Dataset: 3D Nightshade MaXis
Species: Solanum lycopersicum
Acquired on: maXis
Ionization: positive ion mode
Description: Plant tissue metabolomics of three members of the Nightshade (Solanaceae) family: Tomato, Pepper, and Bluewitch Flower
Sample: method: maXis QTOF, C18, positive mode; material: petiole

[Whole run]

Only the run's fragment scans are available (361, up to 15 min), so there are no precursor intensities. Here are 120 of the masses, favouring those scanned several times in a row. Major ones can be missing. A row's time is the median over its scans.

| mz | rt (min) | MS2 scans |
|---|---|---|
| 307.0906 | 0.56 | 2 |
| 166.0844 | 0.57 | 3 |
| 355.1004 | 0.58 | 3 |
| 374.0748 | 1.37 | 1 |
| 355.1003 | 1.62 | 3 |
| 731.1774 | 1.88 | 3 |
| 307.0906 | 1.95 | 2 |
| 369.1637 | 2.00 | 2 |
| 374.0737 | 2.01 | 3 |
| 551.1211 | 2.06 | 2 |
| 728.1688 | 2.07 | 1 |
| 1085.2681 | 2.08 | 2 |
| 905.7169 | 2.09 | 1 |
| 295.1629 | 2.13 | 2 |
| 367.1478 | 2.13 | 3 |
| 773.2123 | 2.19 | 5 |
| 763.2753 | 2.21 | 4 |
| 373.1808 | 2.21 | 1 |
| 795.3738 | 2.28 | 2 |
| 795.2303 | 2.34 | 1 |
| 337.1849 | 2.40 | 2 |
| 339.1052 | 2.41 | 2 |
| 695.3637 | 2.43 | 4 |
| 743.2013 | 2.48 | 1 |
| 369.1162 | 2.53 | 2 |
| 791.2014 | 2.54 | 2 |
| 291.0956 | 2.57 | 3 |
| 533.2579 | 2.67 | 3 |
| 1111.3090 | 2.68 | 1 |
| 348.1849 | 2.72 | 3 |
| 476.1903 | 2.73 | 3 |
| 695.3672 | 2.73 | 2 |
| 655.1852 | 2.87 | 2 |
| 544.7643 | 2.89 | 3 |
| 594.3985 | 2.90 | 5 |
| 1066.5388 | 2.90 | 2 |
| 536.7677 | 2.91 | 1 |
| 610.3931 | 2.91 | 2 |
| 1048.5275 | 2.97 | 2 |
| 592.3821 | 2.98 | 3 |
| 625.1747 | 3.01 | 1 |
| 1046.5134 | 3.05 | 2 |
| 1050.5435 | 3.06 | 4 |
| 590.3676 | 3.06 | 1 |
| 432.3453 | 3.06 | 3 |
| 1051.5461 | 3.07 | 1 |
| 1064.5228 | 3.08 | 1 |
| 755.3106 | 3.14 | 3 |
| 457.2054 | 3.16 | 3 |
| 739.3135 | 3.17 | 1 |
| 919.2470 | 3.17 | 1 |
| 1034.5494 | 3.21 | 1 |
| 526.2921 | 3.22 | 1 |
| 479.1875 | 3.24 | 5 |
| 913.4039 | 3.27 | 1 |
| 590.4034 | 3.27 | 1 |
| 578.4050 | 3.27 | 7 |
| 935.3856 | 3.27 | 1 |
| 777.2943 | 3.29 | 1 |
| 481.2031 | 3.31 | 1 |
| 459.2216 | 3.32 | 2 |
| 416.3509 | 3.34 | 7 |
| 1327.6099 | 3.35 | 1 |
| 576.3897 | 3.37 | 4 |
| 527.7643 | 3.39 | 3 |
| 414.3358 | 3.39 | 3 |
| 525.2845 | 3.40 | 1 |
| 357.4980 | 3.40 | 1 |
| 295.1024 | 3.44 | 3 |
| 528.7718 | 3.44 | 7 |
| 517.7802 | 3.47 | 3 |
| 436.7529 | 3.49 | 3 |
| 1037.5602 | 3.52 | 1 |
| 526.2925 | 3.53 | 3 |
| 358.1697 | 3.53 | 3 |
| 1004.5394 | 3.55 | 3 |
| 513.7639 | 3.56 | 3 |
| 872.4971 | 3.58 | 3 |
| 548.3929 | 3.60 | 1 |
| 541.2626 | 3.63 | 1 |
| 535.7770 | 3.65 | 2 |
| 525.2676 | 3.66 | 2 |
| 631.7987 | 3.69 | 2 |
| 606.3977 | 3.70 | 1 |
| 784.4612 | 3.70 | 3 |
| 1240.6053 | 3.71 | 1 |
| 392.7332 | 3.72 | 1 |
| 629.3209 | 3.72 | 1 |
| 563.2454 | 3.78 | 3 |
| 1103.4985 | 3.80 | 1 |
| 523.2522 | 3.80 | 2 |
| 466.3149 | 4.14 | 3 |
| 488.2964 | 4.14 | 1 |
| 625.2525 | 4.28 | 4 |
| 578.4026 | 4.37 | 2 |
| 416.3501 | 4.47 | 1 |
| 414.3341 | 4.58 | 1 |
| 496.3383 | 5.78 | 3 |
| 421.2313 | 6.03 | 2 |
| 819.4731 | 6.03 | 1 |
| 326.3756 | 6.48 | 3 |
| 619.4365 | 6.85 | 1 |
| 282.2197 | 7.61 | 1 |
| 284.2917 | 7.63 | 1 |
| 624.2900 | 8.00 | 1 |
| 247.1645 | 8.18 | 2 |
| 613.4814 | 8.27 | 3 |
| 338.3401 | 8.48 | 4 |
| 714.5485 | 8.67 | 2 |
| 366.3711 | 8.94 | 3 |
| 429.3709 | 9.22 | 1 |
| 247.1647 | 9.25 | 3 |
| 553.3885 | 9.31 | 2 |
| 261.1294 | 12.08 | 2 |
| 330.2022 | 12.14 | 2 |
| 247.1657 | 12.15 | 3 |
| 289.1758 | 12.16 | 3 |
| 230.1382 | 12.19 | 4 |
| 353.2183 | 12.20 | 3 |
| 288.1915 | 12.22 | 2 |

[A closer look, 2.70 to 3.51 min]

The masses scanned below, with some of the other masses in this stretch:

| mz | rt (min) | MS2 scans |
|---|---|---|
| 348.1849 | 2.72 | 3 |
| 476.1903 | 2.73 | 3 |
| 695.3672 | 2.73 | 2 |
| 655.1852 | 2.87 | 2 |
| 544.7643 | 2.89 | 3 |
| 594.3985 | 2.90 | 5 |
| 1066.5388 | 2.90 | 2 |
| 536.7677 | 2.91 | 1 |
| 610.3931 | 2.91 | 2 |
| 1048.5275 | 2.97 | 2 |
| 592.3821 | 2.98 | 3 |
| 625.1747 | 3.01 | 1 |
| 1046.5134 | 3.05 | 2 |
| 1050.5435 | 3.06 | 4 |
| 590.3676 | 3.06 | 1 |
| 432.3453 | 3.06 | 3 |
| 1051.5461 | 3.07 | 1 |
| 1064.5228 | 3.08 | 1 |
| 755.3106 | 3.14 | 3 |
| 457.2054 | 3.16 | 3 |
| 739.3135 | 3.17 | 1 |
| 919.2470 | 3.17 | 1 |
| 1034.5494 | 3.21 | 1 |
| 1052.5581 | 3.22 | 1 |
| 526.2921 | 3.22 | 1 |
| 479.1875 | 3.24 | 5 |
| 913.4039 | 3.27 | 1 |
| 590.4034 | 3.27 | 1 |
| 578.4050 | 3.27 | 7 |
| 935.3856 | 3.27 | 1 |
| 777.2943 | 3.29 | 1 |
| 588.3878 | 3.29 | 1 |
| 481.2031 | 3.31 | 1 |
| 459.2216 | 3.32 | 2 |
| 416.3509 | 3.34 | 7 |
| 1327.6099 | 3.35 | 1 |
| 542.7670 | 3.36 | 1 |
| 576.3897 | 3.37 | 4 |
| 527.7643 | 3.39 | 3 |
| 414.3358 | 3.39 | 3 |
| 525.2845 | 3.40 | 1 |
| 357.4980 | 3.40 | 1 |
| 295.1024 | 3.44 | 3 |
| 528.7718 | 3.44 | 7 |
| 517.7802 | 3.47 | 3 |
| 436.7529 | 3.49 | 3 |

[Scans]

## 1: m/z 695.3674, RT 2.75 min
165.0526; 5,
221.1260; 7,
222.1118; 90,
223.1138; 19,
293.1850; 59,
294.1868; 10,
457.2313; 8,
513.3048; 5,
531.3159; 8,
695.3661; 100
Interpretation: Formula candidates: C34H55N4O9S+ 0.10. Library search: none.

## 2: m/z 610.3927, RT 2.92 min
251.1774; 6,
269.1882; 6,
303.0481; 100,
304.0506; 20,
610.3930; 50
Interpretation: Formula candidates: C33H56NO9+ 0.86. If right, neutral C33H55NO9, [M+H]+. If C33H56NO9+: peaks explained: 303.0481 C15H11O7+, 269.1882 C19H25O+, 251.1774 C19H23+. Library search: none.

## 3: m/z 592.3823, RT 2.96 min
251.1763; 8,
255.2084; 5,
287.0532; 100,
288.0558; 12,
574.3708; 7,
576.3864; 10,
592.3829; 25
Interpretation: Ion formula probably C33H54NO8+. Class: Steroids and steroid derivatives.
Peak assignments: 592.3829 = C33H54NO8+ precursor; 574.3708 = C33H52NO7+; 287.0532 = C15H11O6+; 255.2084 = C19H27+; 251.1763 = C19H23+

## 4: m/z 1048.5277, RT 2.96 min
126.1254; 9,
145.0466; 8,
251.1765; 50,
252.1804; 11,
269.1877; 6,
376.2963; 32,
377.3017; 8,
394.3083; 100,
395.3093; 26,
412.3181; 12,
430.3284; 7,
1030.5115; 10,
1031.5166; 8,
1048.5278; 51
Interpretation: Ion C50H82NO22+, likely [M+H]+ of C50H81NO22; structure open. Class: Steroids and steroid derivatives.
Peak assignments: 1048.5278 = C50H82NO22+ precursor; 1030.5115 = C50H80NO21+; 430.3284 = C27H44NO3+; 412.3181 = C27H42NO2+; 394.3083 = C27H40NO+; 376.2963 = C27H38N+; 269.1877 = C19H25O+; 251.1765 = C19H23+; 126.1254 = C8H16N+

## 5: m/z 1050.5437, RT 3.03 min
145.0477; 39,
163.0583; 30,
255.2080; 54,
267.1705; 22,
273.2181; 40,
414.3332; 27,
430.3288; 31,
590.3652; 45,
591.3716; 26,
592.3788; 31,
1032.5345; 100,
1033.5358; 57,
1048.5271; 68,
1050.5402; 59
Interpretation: Ion C50H84NO22+, likely [M+H]+ of C50H83NO22; structure open.
Peak assignments: 1050.5402 = C50H84NO22+ precursor; 1032.5345 = C50H82NO21+; 592.3788 = C33H54NO8+; 430.3288 = C27H44NO3+; 414.3332 = C27H44NO2+; 273.2181 = C19H29O+; 267.1705 = C19H23O+; 255.2080 = C19H27+; 163.0583 = C6H11O5+; 145.0477 = C6H9O4+
Structure candidates for C50H83NO22 [M+H]+, most likely first: CC1CNC2(OC3CC4C5CCC6CC(OC7OC(CO)C(OC8OC(CO)C(O)C(OC9OCC(O)C(O)C9O)C8OC8OC(CO)C(O)C(O)C8O)C(O)C7O)CCC6(C)C5CCC4(C)C3C2C)C(O)C1 (in silico) (0.04); CC1CCC2(NC1)OC1CC3C4CCC5CC(OC6OC(CO)C(OC7OC(CO)C(O)C(OC8OCC(O)C(O)C8O)C7OC7OC(CO)C(O)C(O)C7O)C(O)C6O)C(O)CC5(C)C4CCC3(C)C1C2C (in silico) (0.04); Lycoperoside H, CC1CNC2C(C)C3C(CC4C5CCC6CC(OC7OC(CO)C(OC8OC(CO)C(O)C(OC9OCC(O)C(O)C9O)C8OC8OC(CO)C(O)C(O)C8O)C(O)C7O)CCC6(C)C5CCC43C)OC2(O)C1 (0.04); other (0.88)

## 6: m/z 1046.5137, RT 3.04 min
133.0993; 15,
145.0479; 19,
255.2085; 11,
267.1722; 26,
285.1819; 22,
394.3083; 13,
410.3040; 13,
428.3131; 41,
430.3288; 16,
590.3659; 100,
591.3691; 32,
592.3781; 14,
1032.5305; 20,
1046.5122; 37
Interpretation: Ion C50H80NO22+, likely [M+H]+ of C50H79NO22; structure open.
Peak assignments: 1046.5122 = C50H80NO22+ precursor; 592.3781 = C33H54NO8+; 430.3288 = C27H44NO3+; 428.3131 = C27H42NO3+; 410.3040 = C27H40NO2+; 394.3083 = C27H40NO+; 285.1819 = C19H25O2+; 267.1722 = C19H23O+; 255.2085 = C19H27+; 145.0479 = C6H9O4+; 133.0993 = C10H13+

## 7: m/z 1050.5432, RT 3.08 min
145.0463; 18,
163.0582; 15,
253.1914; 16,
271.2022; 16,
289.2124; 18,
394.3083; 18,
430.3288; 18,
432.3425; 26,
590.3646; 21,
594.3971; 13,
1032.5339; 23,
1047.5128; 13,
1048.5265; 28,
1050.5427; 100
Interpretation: Ion C50H84NO22+, likely [M+H]+ of C50H83NO22; structure open.
Peak assignments: 1050.5427 = C50H84NO22+ precursor; 1032.5339 = C50H82NO21+; 594.3971 = C33H56NO8+; 432.3425 = C27H46NO3+; 430.3288 = C27H44NO3+; 394.3083 = C27H40NO+; 289.2124 = C19H29O2+; 271.2022 = C19H27O+; 253.1914 = C19H25+; 163.0582 = C6H11O5+
Structure candidates for C50H83NO22 [M+H]+, most likely first: Lycoperoside H, CC1CNC2C(C)C3C(CC4C5CCC6CC(OC7OC(CO)C(OC8OC(CO)C(O)C(OC9OCC(O)C(O)C9O)C8OC8OC(CO)C(O)C(O)C8O)C(O)C7O)CCC6(C)C5CCC43C)OC2(O)C1 (0.13); CC1CCC2(NC1)OC1CC3C4CCC5CC(OC6OC(CO)C(OC7OC(CO)C(O)C(OC8OCC(O)C(O)C8O)C7OC7OC(CO)C(O)C(O)C7O)C(O)C6O)C(O)CC5(C)C4CCC3(C)C1C2C (in silico) (0.06); CC1CCC2(NC1)OC1CC3C4CC(O)C5CC(OC6OC(CO)C(OC7OC(CO)C(O)C(OC8OCC(O)C(O)C8O)C7OC7OC(CO)C(O)C(O)C7O)C(O)C6O)CCC5(C)C4CCC3(C)C1C2C (in silico) (0.04); CC1CNC2(OC3CC4C5CCC6CC(OC7OC(CO)C(OC8OC(CO)C(O)C(OC9OCC(O)C(O)C9O)C8OC8OC(CO)C(O)C(O)C8O)C(O)C7O)CCC6(C)C5CCC4(C)C3C2C)C(O)C1 (in silico) (0.03); other (0.74)

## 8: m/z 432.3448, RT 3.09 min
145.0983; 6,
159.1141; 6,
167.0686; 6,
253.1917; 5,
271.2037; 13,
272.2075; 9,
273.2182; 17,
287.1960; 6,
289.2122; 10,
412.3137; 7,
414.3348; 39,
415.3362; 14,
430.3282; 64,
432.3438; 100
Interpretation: Composition C27H46NO3+; not identified further.

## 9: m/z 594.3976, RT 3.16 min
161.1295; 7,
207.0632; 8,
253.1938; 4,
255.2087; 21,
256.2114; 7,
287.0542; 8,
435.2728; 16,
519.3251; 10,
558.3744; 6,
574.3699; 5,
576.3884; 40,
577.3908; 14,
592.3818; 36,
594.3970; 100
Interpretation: Ion C33H56NO8+, likely [M+H]+ of C33H55NO8; structure open. This scan alone may not settle the call.
Peak assignments: 594.3970 = C33H56NO8+ precursor; 576.3884 = C33H54NO7+; 558.3744 = C33H52NO6+; 519.3251 = C30H47O7+; 435.2728 = C25H39O6+; 287.0542 = C15H11O6+; 255.2087 = C19H27+; 253.1938 = C19H25+; 207.0632 = C11H11O4+
Structure candidates for C33H55NO8 [M+H]+, most likely first: CC1CNC2(OC3CC4C5CCC6CC(OC7OC(CO)C(O)C(O)C7O)CCC6(C)C5CCC4(C)C3C2C)C(O)C1 (in silico) (0.16); other (0.84)

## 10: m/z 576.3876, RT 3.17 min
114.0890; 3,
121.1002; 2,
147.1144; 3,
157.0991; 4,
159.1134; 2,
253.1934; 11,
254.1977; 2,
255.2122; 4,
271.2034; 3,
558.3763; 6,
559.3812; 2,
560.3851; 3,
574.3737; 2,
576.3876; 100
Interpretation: [M+H]+ of C33H53NO7; a weak lead is 3beta-{O-glucopyranosyloxy}-22alphaN-spirosol-5-ene, CC1CCC2(NC1)OC1CC3C4CC=C5CC(OC6OC(CO)C(O)C(O)C6O)CCC5(C)C4CCC3(C)C1C2C or something close to it. Class: Steroids and steroid derivatives.
Peak assignments: 576.3876 = C33H54NO7+ precursor; 558.3763 = C33H52NO6+; 271.2034 = C19H27O+; 253.1934 = C19H25+; 157.0991 = C12H13+; 147.1144 = C11H15+; 121.1002 = C9H13+; 114.0890 = C6H12NO+

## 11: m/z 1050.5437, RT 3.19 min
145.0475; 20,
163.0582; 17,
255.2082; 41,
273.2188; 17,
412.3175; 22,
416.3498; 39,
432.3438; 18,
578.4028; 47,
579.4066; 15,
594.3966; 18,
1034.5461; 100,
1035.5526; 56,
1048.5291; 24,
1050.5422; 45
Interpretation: Ion C50H84NO22+, likely [M+H]+ of C50H83NO22; structure open.
Peak assignments: 1050.5422 = C50H84NO22+ precursor; 594.3966 = C33H56NO8+; 578.4028 = C33H56NO7+; 432.3438 = C27H46NO3+; 416.3498 = C27H46NO2+; 412.3175 = C27H42NO2+; 273.2188 = C19H29O+; 255.2082 = C19H27+; 163.0582 = C6H11O5+; 145.0475 = C6H9O4+
Structure candidates for C50H83NO22 [M+H]+, most likely first: CC1CCC2(NC1)OC1CC3C4CCC5CC(OC6OC(CO)C(OC7OC(CO)C(O)C(OC8OC(O)C(O)C(O)C8O)C7OC7OC(CO)C(O)C(O)C7O)C(O)C6O)CCC5(C)C4CCC3(C)C1C2C (in silico) (0.11); CC1CCC2(CC3OC4C5CCC6CC(OC7OC(CO)C(OC8C(CO)OC(O)C(OOC9OC(CO)C(O)C(O)C9O)C8OC8CC(O)C(O)C(O)O8)C(O)C7O)CCC6(C)C5CCC4(C)C3C2C)NC1 (0.09); Lycoperoside H, CC1CNC2C(C)C3C(CC4C5CCC6CC(OC7OC(CO)C(OC8OC(CO)C(O)C(OC9OCC(O)C(O)C9O)C8OC8OC(CO)C(O)C(O)C8O)C(O)C7O)CCC6(C)C5CCC43C)OC2(O)C1 (0.06); other (0.74)

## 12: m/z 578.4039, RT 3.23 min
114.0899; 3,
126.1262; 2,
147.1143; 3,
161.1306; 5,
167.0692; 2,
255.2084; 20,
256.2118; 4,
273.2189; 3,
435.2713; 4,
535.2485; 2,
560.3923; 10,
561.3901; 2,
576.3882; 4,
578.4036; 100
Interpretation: Composition C33H56NO7+; not identified further. Class: Steroids and steroid derivatives.
Peak assignments: 578.4036 = C33H56NO7+ precursor; 560.3923 = C33H54NO6+; 435.2713 = C25H39O6+; 273.2189 = C19H29O+; 255.2084 = C19H27+; 167.0692 = C9H11O3+; 161.1306 = C12H17+; 147.1143 = C11H15+; 126.1262 = C8H16N+; 114.0899 = C6H12NO+

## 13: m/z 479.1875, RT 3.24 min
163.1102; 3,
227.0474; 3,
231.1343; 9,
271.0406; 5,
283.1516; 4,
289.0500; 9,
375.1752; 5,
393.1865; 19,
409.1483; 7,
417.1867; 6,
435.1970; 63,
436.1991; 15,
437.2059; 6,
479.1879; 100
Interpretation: Ion C22H32NaO10+, likely [M+Na]+ of C22H32O10; structure open.
Peak assignments: 479.1879 = C22H32NaO10+ precursor; 435.1970 = C21H32NaO8+; 417.1867 = C21H30NaO7+; 409.1483 = C20H25O9+; 289.0500 = C9H14NaO9+; 283.1516 = C15H23O5+; 163.1102 = C11H15O+
Structure candidates for C22H32O10 [M+Na]+, most likely first: CC1=CC(=O)CC(C)(C)C1C=CC(C)OC1OC(COC(=O)CC(=O)O)C(O)C(O)C1O (in silico) (0.19); other (0.81)

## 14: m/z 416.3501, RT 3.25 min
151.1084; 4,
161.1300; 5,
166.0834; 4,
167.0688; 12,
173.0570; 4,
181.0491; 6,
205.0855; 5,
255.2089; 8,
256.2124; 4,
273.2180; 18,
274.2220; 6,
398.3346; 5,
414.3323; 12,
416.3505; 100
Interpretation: Composition C27H46NO2+; not identified further. May be an in-source fragment.

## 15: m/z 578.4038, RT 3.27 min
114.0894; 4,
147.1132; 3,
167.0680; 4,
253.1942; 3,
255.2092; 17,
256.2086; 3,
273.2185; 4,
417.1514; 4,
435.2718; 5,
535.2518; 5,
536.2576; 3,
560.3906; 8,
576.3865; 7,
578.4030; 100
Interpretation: Composition C33H56NO7+; not identified further. Class: Steroids and steroid derivatives.
Peak assignments: 578.4030 = C33H56NO7+ precursor; 560.3906 = C33H54NO6+; 435.2718 = C25H39O6+; 273.2185 = C19H29O+; 255.2092 = C19H27+; 253.1942 = C19H25+; 167.0680 = C9H11O3+; 114.0894 = C6H12NO+

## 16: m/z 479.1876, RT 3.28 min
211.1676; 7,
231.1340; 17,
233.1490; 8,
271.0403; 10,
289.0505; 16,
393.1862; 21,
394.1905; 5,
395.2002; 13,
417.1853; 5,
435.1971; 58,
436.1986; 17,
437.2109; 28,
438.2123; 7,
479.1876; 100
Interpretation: Ion C22H32NaO10+, likely [M+Na]+ of C22H32O10; structure open.
Peak assignments: 479.1876 = C22H32NaO10+ precursor; 435.1971 = C21H32NaO8+; 417.1853 = C21H30NaO7+; 233.1490 = C13H22NaO2+; 211.1676 = C13H23O2+
Structure candidates for C22H32O10 [M+Na]+, most likely first: CC1=CC(=O)CC(C)(C)C1C=CC(C)OC1OC(COC(=O)CC(=O)O)C(O)C(O)C1O (in silico) (0.19); other (0.81)

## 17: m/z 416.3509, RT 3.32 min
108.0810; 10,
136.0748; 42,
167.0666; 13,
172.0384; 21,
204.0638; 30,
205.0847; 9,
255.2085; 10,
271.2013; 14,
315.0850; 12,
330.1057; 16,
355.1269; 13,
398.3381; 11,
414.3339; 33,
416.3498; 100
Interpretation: [M+H]+ of C27H45NO2; probably Tomatidine, CC1CCC2(NC1)OC1CC3C4CCC5CC(O)CCC5(C)C4CCC3(C)C1C2C or a near isomer.

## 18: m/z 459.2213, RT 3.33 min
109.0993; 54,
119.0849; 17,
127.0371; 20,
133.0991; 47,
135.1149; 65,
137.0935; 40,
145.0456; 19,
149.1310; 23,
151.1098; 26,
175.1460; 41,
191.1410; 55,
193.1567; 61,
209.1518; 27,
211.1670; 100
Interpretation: Ion C22H35O10+, likely [M+H]+ of C22H34O10; structure open.
Peak assignments: 211.1670 = C13H23O2+; 209.1518 = C13H21O2+; 193.1567 = C13H21O+; 191.1410 = C13H19O+; 175.1460 = C13H19+; 151.1098 = C10H15O+; 149.1310 = C11H17+; 137.0935 = C9H13O+; 135.1149 = C10H15+; 133.0991 = C10H13+; 127.0371 = C6H7O3+; 119.0849 = C9H11+; 109.0993 = C8H13+
Structure candidates for C22H34O10 [M+H]+, most likely first: CC1=CC(=O)CC(C)(C)C1CCC(C)OC1OC(COC(=O)CC(=O)O)C(O)C(O)C1O (0.12); other (0.88)

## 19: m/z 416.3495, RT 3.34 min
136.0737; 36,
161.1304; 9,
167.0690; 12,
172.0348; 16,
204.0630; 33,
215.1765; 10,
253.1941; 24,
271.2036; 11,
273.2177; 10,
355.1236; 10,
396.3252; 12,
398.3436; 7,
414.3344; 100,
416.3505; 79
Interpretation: Ion formula probably C27H46NO2+. This scan alone may not settle the call.

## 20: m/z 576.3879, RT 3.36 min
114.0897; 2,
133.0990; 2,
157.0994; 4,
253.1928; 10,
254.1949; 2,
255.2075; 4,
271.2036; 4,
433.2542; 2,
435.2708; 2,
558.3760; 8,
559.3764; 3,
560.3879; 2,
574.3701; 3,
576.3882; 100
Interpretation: Ion formula probably C33H54NO7+.
Peak assignments: 576.3882 = C33H54NO7+ precursor; 558.3760 = C33H52NO6+; 435.2708 = C25H39O6+; 433.2542 = C25H37O6+; 271.2036 = C19H27O+; 255.2075 = C19H27+; 253.1928 = C19H25+; 157.0994 = C12H13+; 133.0990 = C10H13+; 114.0897 = C6H12NO+
Structure candidates for C33H53NO7 [M+H]+, most likely first: 3beta-{O-glucopyranosyloxy}-22alphaN-spirosol-5-ene, CC1CCC2(NC1)OC1CC3C4CC=C5CC(OC6OC(CO)C(O)C(O)C6O)CCC5(C)C4CCC3(C)C1C2C (0.50); other (0.50)

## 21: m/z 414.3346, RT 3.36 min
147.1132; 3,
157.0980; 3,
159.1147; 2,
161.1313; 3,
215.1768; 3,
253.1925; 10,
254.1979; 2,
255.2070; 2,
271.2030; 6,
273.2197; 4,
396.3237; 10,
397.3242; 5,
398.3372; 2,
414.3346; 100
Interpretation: Formula C27H43NO2, ion [M+H]+. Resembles Solasodine (CC1CCC2(NC1)OC1CC3C4CC=C5CC(O)CCC5(C)C4CCC3(C)C1C2C) but not peak for peak; possibly an isomer.
Peak assignments: 414.3346 = C27H44NO2+ precursor; 396.3237 = C27H42NO+; 271.2030 = C19H27O+; 253.1925 = C19H25+; 159.1147 = C12H15+

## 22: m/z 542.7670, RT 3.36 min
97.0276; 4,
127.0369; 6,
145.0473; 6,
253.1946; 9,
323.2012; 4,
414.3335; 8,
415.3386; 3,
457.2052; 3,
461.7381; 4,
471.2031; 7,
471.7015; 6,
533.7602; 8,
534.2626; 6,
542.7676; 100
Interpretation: No confident formula. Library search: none.

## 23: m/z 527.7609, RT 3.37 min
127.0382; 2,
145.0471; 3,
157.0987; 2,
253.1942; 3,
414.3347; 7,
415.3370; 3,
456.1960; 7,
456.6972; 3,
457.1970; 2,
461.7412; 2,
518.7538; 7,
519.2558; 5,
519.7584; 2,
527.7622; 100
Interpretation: No confident formula. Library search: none.

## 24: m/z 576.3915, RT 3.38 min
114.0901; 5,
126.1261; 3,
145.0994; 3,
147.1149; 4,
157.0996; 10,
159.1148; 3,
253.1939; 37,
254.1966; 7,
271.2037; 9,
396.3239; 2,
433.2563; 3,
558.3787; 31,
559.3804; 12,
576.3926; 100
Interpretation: Mass differences fit H2O to 558.3787. By mass alone: 157.0996 C12H13+, 126.1261 C8H16N+. No confident formula. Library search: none.

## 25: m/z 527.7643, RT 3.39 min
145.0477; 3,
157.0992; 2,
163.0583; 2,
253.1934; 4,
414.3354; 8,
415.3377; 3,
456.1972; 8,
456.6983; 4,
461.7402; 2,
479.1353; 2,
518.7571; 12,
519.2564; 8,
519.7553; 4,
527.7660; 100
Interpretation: No confident formula. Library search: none.

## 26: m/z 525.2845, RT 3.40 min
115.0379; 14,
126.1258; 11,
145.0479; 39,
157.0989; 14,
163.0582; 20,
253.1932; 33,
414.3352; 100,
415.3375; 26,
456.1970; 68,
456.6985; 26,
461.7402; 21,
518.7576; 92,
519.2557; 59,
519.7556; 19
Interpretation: By mass alone: 126.1258 C8H16N+, 115.0379 C5H7O3+. No confident formula. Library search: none.

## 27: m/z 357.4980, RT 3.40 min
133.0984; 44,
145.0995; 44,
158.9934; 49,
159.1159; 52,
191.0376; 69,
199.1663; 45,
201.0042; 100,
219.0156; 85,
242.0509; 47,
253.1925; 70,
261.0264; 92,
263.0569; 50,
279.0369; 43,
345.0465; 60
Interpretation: By mass alone: 145.0995 C11H13+. No confident formula. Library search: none.

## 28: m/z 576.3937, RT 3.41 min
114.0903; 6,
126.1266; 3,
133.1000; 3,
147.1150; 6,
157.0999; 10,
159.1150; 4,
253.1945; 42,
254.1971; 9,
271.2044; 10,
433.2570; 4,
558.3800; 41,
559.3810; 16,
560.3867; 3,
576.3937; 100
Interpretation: Mass differences fit H2O to 558.3800. By mass alone: 157.0999 C12H13+, 133.1000 C10H13+, 126.1266 C8H16N+. No confident formula. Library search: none.

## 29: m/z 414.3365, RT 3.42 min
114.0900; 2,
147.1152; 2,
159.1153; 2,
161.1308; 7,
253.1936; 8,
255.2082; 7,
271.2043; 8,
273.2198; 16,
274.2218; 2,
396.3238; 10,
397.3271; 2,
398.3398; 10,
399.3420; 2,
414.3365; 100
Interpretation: Composition C27H44NO2+; not identified further.
Peak assignments: 414.3365 = C27H44NO2+ precursor; 396.3238 = C27H42NO+; 273.2198 = C19H29O+; 271.2043 = C19H27O+; 255.2082 = C19H27+; 253.1936 = C19H25+; 161.1308 = C12H17+; 159.1153 = C12H15+; 147.1152 = C11H15+; 114.0900 = C6H12NO+

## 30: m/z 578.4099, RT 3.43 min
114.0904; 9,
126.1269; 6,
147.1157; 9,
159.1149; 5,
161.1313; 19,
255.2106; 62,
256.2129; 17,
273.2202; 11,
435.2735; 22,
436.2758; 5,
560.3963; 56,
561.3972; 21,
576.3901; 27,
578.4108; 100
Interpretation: Mass differences fit H2O to 560.3963. By mass alone: 161.1313 C12H17+, 147.1157 C11H15+, 126.1269 C8H16N+. No confident formula. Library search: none.

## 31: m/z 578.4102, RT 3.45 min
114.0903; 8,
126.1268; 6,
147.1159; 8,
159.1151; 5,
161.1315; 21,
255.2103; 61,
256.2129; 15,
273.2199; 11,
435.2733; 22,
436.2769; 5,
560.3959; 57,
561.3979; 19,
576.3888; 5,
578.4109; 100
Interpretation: Mass differences fit H2O to 560.3959. By mass alone: 161.1315 C12H17+, 159.1151 C12H15+, 147.1159 C11H15+, 126.1268 C8H16N+. No confident formula. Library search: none.

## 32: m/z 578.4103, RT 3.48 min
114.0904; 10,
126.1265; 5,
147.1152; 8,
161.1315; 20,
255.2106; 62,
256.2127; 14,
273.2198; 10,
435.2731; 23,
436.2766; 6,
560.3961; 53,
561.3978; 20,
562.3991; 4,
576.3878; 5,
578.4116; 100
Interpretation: Mass differences fit H2O to 560.3961. By mass alone: 161.1315 C12H17+, 147.1152 C11H15+, 126.1265 C8H16N+. No confident formula. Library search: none.

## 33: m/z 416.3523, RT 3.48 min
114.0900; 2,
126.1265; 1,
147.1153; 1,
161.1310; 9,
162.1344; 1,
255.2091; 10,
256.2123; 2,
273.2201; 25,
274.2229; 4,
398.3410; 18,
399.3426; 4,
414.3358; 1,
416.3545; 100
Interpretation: Formula C27H45NO2, ion [M+H]+. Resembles Tomatidine (C1C2OC3(CCC(C)CN3)C(C)C2C2(C)CCC3C(CCC4CC(O)CCC43C)C12) but not peak for peak; possibly an isomer.
Peak assignments: 398.3410 = C27H44NO+; 273.2201 = C19H29O+; 255.2091 = C19H27+; 161.1310 = C12H17+; 147.1153 = C11H15+; 126.1265 = C8H16N+; 114.0900 = C6H12NO+

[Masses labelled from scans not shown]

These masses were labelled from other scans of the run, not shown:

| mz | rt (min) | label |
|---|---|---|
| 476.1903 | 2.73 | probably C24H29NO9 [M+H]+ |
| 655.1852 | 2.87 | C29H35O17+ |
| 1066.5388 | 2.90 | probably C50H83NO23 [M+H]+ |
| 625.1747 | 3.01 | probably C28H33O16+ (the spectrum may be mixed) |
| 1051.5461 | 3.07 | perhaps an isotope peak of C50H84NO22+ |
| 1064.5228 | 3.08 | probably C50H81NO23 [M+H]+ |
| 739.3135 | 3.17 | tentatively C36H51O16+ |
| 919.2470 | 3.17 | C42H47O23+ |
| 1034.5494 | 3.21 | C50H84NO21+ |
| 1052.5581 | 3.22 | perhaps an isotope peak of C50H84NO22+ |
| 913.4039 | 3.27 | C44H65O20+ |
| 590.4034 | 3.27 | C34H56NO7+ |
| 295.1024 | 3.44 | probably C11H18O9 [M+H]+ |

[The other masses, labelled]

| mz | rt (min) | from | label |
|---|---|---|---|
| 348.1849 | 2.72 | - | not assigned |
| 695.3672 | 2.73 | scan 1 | not assigned |
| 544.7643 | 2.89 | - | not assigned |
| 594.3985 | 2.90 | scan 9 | probably C33H55NO8 [M+H]+ |
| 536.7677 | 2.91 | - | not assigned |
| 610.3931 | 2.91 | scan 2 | not assigned |
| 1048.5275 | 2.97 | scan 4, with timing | probably [M+H-H2O]+ of the molecule that gives 1066.5388 (C50H83NO23) |
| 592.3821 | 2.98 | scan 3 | tentatively C33H54NO8+ |
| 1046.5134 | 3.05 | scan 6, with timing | probably [M+H-H2O]+ of the molecule that gives 1064.5228 (C50H81NO23) |
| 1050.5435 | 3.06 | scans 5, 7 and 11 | probably C50H83NO22 [M+H]+ |
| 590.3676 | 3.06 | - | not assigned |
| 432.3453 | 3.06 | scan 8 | probably C27H46NO3+ |
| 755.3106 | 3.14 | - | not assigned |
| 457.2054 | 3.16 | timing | probably [M+H]+ of the molecule that gives 479.1875 (C22H32O10) |
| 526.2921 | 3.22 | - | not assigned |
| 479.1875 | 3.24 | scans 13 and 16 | probably C22H32O10 [M+Na]+ |
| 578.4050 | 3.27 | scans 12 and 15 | C33H56NO7+ |
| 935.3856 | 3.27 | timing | probably [2M+Na]+ of the molecule that gives 479.1875 (C22H32O10) |
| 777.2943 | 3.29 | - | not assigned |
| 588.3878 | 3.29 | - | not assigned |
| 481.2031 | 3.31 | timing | probably [M+Na]+ of the molecule that gives 459.2216 (C22H34O10) |
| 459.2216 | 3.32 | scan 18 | probably C22H34O10 [M+H]+ |
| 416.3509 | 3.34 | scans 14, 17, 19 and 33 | likely Tomatidine or an isomer, C27H45NO2 [M+H]+ |
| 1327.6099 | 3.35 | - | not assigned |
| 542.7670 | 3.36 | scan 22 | not assigned |
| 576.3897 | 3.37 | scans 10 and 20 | tentatively 3beta-{O-glucopyranosyloxy}-22alphaN-spirosol-5-ene or an isomer, C33H53NO7 [M+H]+ |
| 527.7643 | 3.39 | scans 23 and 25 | not assigned |
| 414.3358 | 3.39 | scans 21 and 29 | tentatively Solasodine or an isomer, C27H43NO2 [M+H]+ |
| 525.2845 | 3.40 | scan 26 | not assigned |
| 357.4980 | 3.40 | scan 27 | not assigned |
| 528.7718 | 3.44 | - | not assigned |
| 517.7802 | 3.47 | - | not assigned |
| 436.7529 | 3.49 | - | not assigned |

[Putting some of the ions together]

- At 2.90 min, 2 masses probably come from one molecule, C50H83NO23: 1066.5388 [M+H]+ and 1048.5275 [M+H-H2O]+.
- At 3.08 min, 2 masses probably come from one molecule, C50H81NO23: 1064.5228 [M+H]+ and 1046.5134 [M+H-H2O]+.
- At 3.24 min, 3 masses probably come from one molecule, C22H32O10: 479.1875 [M+Na]+, 457.2054 [M+H]+ and 935.3856 [2M+Na]+.
- At 3.32 min, 2 masses probably come from one molecule, C22H34O10: 459.2216 [M+H]+ and 481.2031 [M+Na]+.